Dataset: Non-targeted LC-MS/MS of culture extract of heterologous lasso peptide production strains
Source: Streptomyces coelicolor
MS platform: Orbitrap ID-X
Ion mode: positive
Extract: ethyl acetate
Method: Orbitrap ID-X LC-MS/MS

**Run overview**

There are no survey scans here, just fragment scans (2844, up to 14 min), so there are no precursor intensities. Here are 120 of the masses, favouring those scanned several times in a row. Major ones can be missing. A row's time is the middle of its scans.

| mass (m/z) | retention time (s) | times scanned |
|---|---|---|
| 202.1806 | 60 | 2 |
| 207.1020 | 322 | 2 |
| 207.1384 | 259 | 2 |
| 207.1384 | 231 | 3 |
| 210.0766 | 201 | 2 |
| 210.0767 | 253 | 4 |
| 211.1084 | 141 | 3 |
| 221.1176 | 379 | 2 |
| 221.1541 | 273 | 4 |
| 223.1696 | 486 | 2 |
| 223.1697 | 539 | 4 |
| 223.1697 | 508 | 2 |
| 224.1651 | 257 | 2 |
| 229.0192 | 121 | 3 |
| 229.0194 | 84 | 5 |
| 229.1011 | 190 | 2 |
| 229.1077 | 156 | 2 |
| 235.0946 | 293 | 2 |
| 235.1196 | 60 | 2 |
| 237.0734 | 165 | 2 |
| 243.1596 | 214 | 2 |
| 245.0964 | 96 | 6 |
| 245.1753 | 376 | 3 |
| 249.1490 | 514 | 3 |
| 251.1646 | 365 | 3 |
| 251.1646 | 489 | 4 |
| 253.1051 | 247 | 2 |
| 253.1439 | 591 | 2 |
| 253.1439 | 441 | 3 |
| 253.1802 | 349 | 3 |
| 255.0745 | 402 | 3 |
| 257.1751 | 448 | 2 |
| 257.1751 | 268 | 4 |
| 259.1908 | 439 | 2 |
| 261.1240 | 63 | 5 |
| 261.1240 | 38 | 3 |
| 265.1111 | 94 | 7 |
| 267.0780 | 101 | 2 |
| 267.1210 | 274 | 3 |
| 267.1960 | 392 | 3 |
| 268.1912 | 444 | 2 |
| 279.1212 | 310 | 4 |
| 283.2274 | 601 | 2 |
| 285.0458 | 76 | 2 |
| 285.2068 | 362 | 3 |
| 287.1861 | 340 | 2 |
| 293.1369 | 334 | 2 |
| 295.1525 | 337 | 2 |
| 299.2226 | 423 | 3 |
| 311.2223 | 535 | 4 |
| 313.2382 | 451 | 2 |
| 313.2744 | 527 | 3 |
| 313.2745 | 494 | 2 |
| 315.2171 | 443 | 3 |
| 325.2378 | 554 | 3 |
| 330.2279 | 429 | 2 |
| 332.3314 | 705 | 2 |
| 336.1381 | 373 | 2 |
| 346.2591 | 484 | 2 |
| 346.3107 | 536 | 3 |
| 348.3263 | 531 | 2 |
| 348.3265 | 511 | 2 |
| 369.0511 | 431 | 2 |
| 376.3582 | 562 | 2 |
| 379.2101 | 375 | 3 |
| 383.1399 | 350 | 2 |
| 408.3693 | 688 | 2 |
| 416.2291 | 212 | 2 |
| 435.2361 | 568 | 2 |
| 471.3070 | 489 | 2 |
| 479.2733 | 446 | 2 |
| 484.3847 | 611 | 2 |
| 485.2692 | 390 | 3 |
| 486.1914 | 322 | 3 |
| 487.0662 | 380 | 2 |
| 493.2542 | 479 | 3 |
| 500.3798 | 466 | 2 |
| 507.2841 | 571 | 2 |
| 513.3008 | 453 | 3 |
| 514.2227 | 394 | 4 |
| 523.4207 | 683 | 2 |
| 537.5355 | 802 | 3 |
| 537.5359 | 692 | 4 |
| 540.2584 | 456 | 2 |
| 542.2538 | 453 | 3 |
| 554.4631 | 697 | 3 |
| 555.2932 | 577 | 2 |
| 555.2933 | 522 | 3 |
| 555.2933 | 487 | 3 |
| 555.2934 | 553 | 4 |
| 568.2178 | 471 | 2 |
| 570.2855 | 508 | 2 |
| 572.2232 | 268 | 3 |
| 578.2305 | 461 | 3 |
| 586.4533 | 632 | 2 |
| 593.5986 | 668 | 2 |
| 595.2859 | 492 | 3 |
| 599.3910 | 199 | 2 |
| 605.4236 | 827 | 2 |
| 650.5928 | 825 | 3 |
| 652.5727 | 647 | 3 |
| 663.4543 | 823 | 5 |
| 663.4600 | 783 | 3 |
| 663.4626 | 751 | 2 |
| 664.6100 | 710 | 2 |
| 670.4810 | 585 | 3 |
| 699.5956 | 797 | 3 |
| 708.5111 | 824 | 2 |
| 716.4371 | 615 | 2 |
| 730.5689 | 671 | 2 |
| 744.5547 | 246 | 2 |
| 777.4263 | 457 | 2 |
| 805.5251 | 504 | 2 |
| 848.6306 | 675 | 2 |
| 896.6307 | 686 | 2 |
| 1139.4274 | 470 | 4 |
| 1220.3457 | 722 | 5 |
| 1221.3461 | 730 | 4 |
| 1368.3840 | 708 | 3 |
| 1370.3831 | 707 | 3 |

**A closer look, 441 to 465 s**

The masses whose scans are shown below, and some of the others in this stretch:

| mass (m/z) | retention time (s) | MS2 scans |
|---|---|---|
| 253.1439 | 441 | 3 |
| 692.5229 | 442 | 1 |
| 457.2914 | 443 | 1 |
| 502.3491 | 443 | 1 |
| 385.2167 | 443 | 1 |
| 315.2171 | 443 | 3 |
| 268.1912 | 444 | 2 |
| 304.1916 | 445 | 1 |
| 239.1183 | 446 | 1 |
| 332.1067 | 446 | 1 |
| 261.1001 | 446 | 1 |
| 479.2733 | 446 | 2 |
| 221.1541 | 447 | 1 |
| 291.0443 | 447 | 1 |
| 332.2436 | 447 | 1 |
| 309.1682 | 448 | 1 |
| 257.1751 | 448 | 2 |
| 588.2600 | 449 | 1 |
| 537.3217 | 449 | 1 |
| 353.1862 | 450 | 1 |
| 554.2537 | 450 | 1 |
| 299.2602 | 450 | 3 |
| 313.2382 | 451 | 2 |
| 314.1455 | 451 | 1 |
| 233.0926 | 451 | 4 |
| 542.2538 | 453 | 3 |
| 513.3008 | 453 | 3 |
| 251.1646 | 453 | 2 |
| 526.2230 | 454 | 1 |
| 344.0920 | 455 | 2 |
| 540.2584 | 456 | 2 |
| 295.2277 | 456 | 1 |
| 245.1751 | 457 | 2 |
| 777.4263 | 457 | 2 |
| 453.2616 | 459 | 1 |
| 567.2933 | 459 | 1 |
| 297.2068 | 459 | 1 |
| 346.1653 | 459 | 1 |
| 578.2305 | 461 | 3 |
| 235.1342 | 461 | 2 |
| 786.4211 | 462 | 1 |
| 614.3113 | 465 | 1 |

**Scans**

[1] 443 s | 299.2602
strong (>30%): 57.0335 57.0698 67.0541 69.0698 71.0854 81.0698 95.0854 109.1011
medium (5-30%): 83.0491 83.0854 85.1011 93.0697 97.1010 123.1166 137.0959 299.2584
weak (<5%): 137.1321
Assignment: Probably MG 15:0, C18H36O4, as [M+H-H2O]+. Confidence 0.80.
Peak formulas, by exact mass:
- m/z 57.0335 C3H5O+
- m/z 57.0698 C4H9+
- m/z 67.0541 C5H7+
- m/z 69.0698 C5H9+
- m/z 71.0854 C5H11+
- m/z 81.0698 C6H9+
- m/z 83.0491 C5H7O+
- m/z 83.0854 C6H11+
- m/z 85.1011 C6H13+
- m/z 93.0697 C7H9+
- m/z 95.0854 C7H11+
- m/z 97.1010 C7H13+
- m/z 109.1011 C8H13+
- m/z 123.1166 C9H15+
- m/z 137.0959 C9H13O+
- m/z 137.1321 C10H17+
- m/z 299.2584 C18H35O3+ (precursor)

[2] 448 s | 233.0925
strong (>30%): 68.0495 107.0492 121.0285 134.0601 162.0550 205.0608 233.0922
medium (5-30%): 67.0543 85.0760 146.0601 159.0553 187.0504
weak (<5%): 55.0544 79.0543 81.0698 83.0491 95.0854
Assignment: Likely formula C12H12N2O3 ([M+H]+, ion C12H13N2O3+). Confidence 1.00.
Peak formulas, by exact mass:
- m/z 55.0544 C4H7+
- m/z 67.0543 C5H7+
- m/z 68.0495 C4H6N+
- m/z 79.0543 C6H7+
- m/z 81.0698 C6H9+
- m/z 83.0491 C5H7O+
- m/z 85.0760 C4H9N2+
- m/z 107.0492 C7H7O+
- m/z 121.0285 C7H5O2+
- m/z 134.0601 C8H8NO+
- m/z 146.0601 C9H8NO+
- m/z 159.0553 C9H7N2O+
- m/z 162.0550 C9H8NO2+
- m/z 187.0504 C10H7N2O2+
- m/z 205.0608 C10H9N2O3+
- m/z 233.0922 C12H13N2O3+ (precursor)
Structure candidates for C12H12N2O3 [M+H]+, most likely first:
- 0.16 nalidixic acid, CCn1cc(C(=O)O)c(=O)c2ccc(C)nc21
- 0.12 CCN1C(=O)NC(=Cc2ccc(O)cc2)C1=O
- 0.03 NC1CCN2C(=O)c3ccccc3OC(=O)C12 (in silico)
- 0.69 none of these

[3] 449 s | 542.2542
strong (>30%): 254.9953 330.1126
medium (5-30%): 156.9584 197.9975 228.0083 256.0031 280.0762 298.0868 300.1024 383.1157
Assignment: Ion formula probably C27H41ClNO8+. This scan alone may not settle the call.

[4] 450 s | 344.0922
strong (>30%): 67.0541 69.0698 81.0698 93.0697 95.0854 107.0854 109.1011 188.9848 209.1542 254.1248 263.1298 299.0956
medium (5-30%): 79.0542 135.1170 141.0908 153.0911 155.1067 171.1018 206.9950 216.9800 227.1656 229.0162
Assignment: Fragments with one fitting formula: 171.1018 C9H15O3+, 155.1067 C9H15O2+, 153.0911 C9H13O2+, 141.0908 C8H13O2+, 135.1170 C10H15+, 109.1011 C8H13+, 107.0854 C8H11+, 95.0854 C7H11+, 93.0697 C7H9+, 81.0698 C6H9+, 79.0542 C6H7+, 69.0698 C5H9+, 67.0541 C5H7+.

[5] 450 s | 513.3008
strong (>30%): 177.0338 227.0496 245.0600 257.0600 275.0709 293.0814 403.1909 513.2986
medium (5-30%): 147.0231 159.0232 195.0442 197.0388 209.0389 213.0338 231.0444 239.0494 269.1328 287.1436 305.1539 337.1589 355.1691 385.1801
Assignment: Ranked ion formulas (unconfirmed): C34H41O4+ 0.76. Under C34H41O4+: fragments: 403.1909 C26H27O4+, 385.1801 C26H25O3+, 355.1691 C25H23O2+, 337.1589 C25H21O+, 305.1539 C21H21O2+, 293.0814 C18H13O4+, 287.1436 C21H19O+, 275.0709 C18H11O3+, 269.1328 C21H17+, 245.0600 C17H9O2+, 195.0442 C13H7O2+.

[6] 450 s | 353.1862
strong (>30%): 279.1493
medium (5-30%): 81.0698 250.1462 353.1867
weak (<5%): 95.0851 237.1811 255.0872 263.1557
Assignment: Likely formula C21H24N2O3 ([M+H]+, ion C21H25N2O3+). Confidence 0.73.
Peak formulas, by exact mass:
- m/z 81.0698 C6H9+
- m/z 95.0851 C7H11+
- m/z 250.1462 C17H18N2+•
- m/z 279.1493 C18H19N2O+
- m/z 353.1867 C21H25N2O3+ (precursor)
Structure candidates for C21H24N2O3 [M+H]+, most likely first:
- 0.11 CCC12CCCn3ccc(c31)-c1ccccc1N(CC(=O)O)C(=O)CC2
- 0.04 CCOC(=O)C(Cc1ccccc1)Nc1nc2ccc(C(C)C)cc2o1
- 0.03 CCOC(=O)C(Cc1ccccc1)Nc1nc2cc(C(C)C)ccc2o1
- 0.82 none of these

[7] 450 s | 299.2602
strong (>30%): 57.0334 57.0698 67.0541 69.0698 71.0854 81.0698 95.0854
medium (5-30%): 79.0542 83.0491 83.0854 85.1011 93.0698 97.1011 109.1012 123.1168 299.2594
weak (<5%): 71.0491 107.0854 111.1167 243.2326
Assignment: Probably MG 15:0, C18H36O4, as [M+H-H2O]+. Confidence 0.80.
Peak formulas, by exact mass:
- m/z 57.0334 C3H5O+
- m/z 57.0698 C4H9+
- m/z 67.0541 C5H7+
- m/z 69.0698 C5H9+
- m/z 71.0491 C4H7O+
- m/z 71.0854 C5H11+
- m/z 79.0542 C6H7+
- m/z 81.0698 C6H9+
- m/z 83.0491 C5H7O+
- m/z 83.0854 C6H11+
- m/z 85.1011 C6H13+
- m/z 93.0698 C7H9+
- m/z 95.0854 C7H11+
- m/z 97.1011 C7H13+
- m/z 107.0854 C8H11+
- m/z 109.1012 C8H13+
- m/z 111.1167 C8H15+
- m/z 123.1168 C9H15+
- m/z 243.2326 C15H31O2+
- m/z 299.2594 C18H35O3+ (precursor)

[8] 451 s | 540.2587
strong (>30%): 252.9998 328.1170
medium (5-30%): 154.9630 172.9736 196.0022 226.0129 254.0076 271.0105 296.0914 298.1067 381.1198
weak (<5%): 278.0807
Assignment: Ranked ion formulas (unconfirmed): C30H38NO8+ 0.08.

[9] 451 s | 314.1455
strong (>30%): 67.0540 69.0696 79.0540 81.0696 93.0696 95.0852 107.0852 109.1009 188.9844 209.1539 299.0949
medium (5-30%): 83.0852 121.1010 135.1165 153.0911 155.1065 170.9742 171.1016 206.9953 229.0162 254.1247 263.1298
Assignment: Mass differences fit C2H4O2 to 254.1247. Fragments with one fitting formula: 155.1065 C9H15O2+, 135.1165 C10H15+, 121.1010 C9H13+, 109.1009 C8H13+, 107.0852 C8H11+, 95.0852 C7H11+, 93.0696 C7H9+, 83.0852 C6H11+, 81.0696 C6H9+, 79.0540 C6H7+, 69.0696 C5H9+, 67.0540 C5H7+.

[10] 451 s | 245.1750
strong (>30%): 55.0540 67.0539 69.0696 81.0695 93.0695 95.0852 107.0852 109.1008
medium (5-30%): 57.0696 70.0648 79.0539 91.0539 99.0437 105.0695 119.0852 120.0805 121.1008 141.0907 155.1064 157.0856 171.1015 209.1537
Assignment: Mass differences fit 2 H2O to 209.1537. Fragments with one fitting formula: 171.1015 C9H15O3+, 157.0856 C8H13O3+, 155.1064 C9H15O2+, 141.0907 C8H13O2+, 120.0805 C8H10N+, 109.1008 C8H13+, 99.0437 C5H7O2+, 95.0852 C7H11+, 81.0695 C6H9+, 70.0648 C4H8N+, 69.0696 C5H9+, 67.0539 C5H7+, 57.0696 C4H9+, 55.0540 C4H7+.

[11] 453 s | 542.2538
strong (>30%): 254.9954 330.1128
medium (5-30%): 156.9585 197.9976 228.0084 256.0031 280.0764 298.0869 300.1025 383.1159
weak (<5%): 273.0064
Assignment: Ion formula probably C27H41ClNO8+. This scan alone may not settle the call.

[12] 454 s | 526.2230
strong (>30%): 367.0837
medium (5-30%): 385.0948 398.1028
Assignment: Ranked ion formulas (unconfirmed): C24H36N3O8S+ 0.25.

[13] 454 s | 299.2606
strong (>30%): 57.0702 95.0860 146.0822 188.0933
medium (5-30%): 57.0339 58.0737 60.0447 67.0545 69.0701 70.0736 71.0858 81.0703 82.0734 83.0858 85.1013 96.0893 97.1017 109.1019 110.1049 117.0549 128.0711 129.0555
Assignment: Fragments with one fitting formula: 97.1017 C7H13+, 95.0860 C7H11+, 85.1013 C6H13+, 83.0858 C6H11+, 81.0703 C6H9+, 71.0858 C5H11+, 69.0701 C5H9+, 67.0545 C5H7+, 60.0447 C2H6NO+, 57.0702 C4H9+, 57.0339 C3H5O+.

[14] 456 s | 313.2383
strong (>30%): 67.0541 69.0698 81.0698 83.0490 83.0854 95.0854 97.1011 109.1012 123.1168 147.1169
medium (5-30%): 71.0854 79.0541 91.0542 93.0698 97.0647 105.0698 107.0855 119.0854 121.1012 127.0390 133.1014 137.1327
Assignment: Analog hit: FA 18:2 | [M+H]+ | delta +31.9898 | +O2. 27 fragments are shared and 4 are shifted. Formula C18H32O4, [M+H]+. Probably two more oxygens; the site is not known. Treat the relationship as a lead only.
Peak formulas, by exact mass:
- m/z 67.0541 C5H7+
- m/z 69.0698 C5H9+
- m/z 71.0854 C5H11+
- m/z 79.0541 C6H7+
- m/z 81.0698 C6H9+
- m/z 83.0490 C5H7O+
- m/z 83.0854 C6H11+
- m/z 91.0542 C7H7+
- m/z 93.0698 C7H9+
- m/z 95.0854 C7H11+
- m/z 97.0647 C6H9O+
- m/z 97.1011 C7H13+
- m/z 105.0698 C8H9+
- m/z 107.0855 C8H11+
- m/z 109.1012 C8H13+
- m/z 119.0854 C9H11+
- m/z 121.1012 C9H13+
- m/z 123.1168 C9H15+
- m/z 127.0390 C6H7O3+
- m/z 133.1014 C10H13+
- m/z 137.1327 C10H17+
- m/z 147.1169 C11H15+

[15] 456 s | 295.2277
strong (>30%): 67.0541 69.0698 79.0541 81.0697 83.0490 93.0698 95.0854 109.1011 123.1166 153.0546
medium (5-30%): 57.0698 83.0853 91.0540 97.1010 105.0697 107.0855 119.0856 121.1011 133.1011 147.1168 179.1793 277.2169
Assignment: The ion is C18H31O3+. Confidence 1.00.
Peak formulas, by exact mass:
- m/z 57.0698 C4H9+
- m/z 67.0541 C5H7+
- m/z 69.0698 C5H9+
- m/z 79.0541 C6H7+
- m/z 81.0697 C6H9+
- m/z 83.0490 C5H7O+
- m/z 83.0853 C6H11+
- m/z 91.0540 C7H7+
- m/z 93.0698 C7H9+
- m/z 95.0854 C7H11+
- m/z 97.1010 C7H13+
- m/z 105.0697 C8H9+
- m/z 107.0855 C8H11+
- m/z 109.1011 C8H13+
- m/z 119.0856 C9H11+
- m/z 121.1011 C9H13+
- m/z 123.1166 C9H15+
- m/z 133.1011 C10H13+
- m/z 147.1168 C11H15+
- m/z 153.0546 C8H9O3+
- m/z 179.1793 C13H23+
- m/z 277.2169 C18H29O2+

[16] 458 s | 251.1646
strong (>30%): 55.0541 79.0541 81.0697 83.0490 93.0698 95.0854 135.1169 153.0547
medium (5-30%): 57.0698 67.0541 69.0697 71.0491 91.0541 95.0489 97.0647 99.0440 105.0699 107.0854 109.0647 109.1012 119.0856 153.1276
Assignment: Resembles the [M+H-H2O]+ spectrum of Dihydrojasmonic Acid (CCCCCC1C(=O)CCC1CC(=O)O, m/z 195.1380); the precursor differs by +C3H4O. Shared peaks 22, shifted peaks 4. Ion formula C15H23O3+. The scaffold is a hypothesis.
Peak formulas, by exact mass:
- m/z 55.0541 C4H7+
- m/z 57.0698 C4H9+
- m/z 67.0541 C5H7+
- m/z 69.0697 C5H9+
- m/z 71.0491 C4H7O+
- m/z 79.0541 C6H7+
- m/z 81.0697 C6H9+
- m/z 83.0490 C5H7O+
- m/z 91.0541 C7H7+
- m/z 93.0698 C7H9+
- m/z 95.0489 C6H7O+
- m/z 95.0854 C7H11+
- m/z 97.0647 C6H9O+
- m/z 105.0699 C8H9+
- m/z 107.0854 C8H11+
- m/z 109.0647 C7H9O+
- m/z 109.1012 C8H13+
- m/z 119.0856 C9H11+
- m/z 135.1169 C10H15+
- m/z 153.1276 C10H17O+

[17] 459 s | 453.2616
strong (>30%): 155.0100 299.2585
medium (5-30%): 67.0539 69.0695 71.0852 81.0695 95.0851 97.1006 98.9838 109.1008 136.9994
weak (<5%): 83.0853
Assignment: Ion formula probably C21H42O8P+. Confidence 0.70. Class: Glycerophospholipids.
Peak formulas, by exact mass:
- m/z 67.0539 C5H7+
- m/z 69.0695 C5H9+
- m/z 71.0852 C5H11+
- m/z 81.0695 C6H9+
- m/z 83.0853 C6H11+
- m/z 95.0851 C7H11+
- m/z 97.1006 C7H13+
- m/z 98.9838 H4O4P+
- m/z 109.1008 C8H13+
- m/z 136.9994 C3H6O4P+
- m/z 155.0100 C3H8O5P+
- m/z 299.2585 C18H35O3+

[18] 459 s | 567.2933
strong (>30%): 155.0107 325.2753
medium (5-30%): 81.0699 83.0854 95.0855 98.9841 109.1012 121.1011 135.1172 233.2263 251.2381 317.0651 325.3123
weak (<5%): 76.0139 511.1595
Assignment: Fragments with one fitting formula: 135.1172 C10H15+, 121.1011 C9H13+, 109.1012 C8H13+, 95.0855 C7H11+, 83.0854 C6H11+, 81.0699 C6H9+.

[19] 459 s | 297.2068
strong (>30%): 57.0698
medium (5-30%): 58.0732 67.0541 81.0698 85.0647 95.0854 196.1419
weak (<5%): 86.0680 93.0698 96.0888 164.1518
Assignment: Ion formula probably C17H29O4+. Confidence 0.84.
Peak formulas, by exact mass:
- m/z 57.0698 C4H9+
- m/z 67.0541 C5H7+
- m/z 81.0698 C6H9+
- m/z 85.0647 C5H9O+
- m/z 93.0698 C7H9+
- m/z 95.0854 C7H11+

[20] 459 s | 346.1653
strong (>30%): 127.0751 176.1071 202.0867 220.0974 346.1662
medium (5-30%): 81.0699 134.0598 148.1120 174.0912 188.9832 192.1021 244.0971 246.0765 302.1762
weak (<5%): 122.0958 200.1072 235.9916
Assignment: Ion formula probably C19H24NO5+. Confidence 0.74.
Peak formulas, by exact mass:
- m/z 81.0699 C6H9+
- m/z 122.0958 C8H12N+
- m/z 127.0751 C7H11O2+
- m/z 134.0598 C8H8NO+
- m/z 148.1120 C10H14N+
- m/z 174.0912 C11H12NO+
- m/z 176.1071 C11H14NO+
- m/z 192.1021 C11H14NO2+
- m/z 200.1072 C13H14NO+
- m/z 202.0867 C12H12NO2+
- m/z 220.0974 C12H14NO3+
- m/z 244.0971 C14H14NO3+
- m/z 246.0765 C13H12NO4+
- m/z 346.1662 C19H24NO5+ (precursor)

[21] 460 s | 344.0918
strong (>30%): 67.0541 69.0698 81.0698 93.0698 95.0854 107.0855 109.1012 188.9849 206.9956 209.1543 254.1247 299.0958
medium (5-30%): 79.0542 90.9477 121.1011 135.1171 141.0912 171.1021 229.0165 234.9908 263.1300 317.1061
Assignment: Ranked ion formulas (unconfirmed): C13H18N3O6S+ 0.19. Fragments with one fitting formula: 171.1021 C9H15O3+, 141.0912 C8H13O2+, 135.1171 C10H15+, 121.1011 C9H13+, 109.1012 C8H13+, 107.0855 C8H11+, 95.0854 C7H11+, 93.0698 C7H9+, 81.0698 C6H9+, 79.0542 C6H7+, 69.0698 C5H9+, 67.0541 C5H7+.

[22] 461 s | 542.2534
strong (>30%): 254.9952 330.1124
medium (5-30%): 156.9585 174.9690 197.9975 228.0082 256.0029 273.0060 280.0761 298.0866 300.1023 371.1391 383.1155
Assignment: Ion formula probably C27H41ClNO8+. This scan alone may not settle the call.

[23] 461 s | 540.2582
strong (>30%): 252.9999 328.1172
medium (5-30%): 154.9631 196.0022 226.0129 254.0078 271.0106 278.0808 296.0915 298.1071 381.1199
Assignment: Ranked ion formulas (unconfirmed): C30H38NO8+ 0.11.

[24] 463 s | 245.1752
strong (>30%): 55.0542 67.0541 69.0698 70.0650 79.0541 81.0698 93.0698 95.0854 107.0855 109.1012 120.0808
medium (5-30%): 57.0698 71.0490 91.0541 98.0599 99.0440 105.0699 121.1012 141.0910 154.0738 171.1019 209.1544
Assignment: Mass differences fit 2 H2O to 209.1544. Fragments with one fitting formula: 171.1019 C9H15O3+, 141.0910 C8H13O2+, 120.0808 C8H10N+, 109.1012 C8H13+, 99.0440 C5H7O2+, 95.0854 C7H11+, 81.0698 C6H9+, 71.0490 C4H7O+, 70.0650 C4H8N+, 69.0698 C5H9+, 67.0541 C5H7+, 57.0698 C4H9+, 55.0542 C4H7+.

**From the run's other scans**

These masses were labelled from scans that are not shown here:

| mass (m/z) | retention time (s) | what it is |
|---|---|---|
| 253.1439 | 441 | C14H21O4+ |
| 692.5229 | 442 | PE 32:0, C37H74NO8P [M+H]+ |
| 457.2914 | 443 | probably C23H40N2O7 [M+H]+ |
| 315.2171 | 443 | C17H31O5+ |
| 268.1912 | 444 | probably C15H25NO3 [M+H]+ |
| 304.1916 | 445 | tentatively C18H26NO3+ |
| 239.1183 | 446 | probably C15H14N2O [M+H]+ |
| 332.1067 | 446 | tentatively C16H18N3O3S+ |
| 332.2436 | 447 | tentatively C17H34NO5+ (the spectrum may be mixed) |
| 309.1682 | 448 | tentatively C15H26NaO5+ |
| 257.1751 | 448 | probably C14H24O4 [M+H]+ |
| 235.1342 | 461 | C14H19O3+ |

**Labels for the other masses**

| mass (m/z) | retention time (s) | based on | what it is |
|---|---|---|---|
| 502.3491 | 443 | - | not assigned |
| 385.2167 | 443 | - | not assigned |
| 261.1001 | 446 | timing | probably [M+Na]+ of the molecule that gives 239.1183 (C15H14N2O) |
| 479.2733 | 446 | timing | probably [M+Na]+ of the molecule that gives 457.2914 (C23H40N2O7) |
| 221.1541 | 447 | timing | probably [M+H-2H2O]+ of the molecule that gives 257.1751 (C14H24O4) |
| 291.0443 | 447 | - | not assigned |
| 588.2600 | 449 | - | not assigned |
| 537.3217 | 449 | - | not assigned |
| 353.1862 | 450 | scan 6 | probably C21H24N2O3 [M+H]+ |
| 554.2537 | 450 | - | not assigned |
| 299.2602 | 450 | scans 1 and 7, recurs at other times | likely MG 15:0, C18H36O4 [M+H-H2O]+ (perhaps background, or a peak's tail) |
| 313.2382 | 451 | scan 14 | probably C18H32O4 [M+H]+ |
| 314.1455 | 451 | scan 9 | not assigned |
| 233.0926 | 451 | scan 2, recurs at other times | probably C12H12N2O3 [M+H]+ (perhaps background, or a peak's tail) |
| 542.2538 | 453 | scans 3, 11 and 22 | tentatively C27H41ClNO8+ |
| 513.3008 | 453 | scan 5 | not assigned |
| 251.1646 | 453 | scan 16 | C15H23O3+ |
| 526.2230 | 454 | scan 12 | not assigned |
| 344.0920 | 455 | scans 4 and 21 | not assigned |
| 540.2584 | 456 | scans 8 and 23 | not assigned |
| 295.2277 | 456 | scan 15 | C18H31O3+ |
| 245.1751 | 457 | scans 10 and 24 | not assigned |
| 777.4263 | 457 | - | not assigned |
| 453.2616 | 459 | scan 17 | tentatively C21H42O8P+ |
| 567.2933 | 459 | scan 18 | not assigned |
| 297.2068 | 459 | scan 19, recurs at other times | tentatively C17H29O4+ (perhaps background, or a peak's tail) |
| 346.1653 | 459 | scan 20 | tentatively C19H24NO5+ |
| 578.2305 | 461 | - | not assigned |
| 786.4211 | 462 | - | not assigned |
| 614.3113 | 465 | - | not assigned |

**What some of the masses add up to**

- At 443 s, 2 masses probably come from one molecule, C23H40N2O7: 457.2914 [M+H]+ and 479.2733 [M+Na]+.
- At 446 s, 2 masses probably come from one molecule, C15H14N2O: 239.1183 [M+H]+ and 261.1001 [M+Na]+.
- At 448 s, 2 masses probably come from one molecule, C14H24O4: 257.1751 [M+H]+ and 221.1541 [M+H-2H2O]+.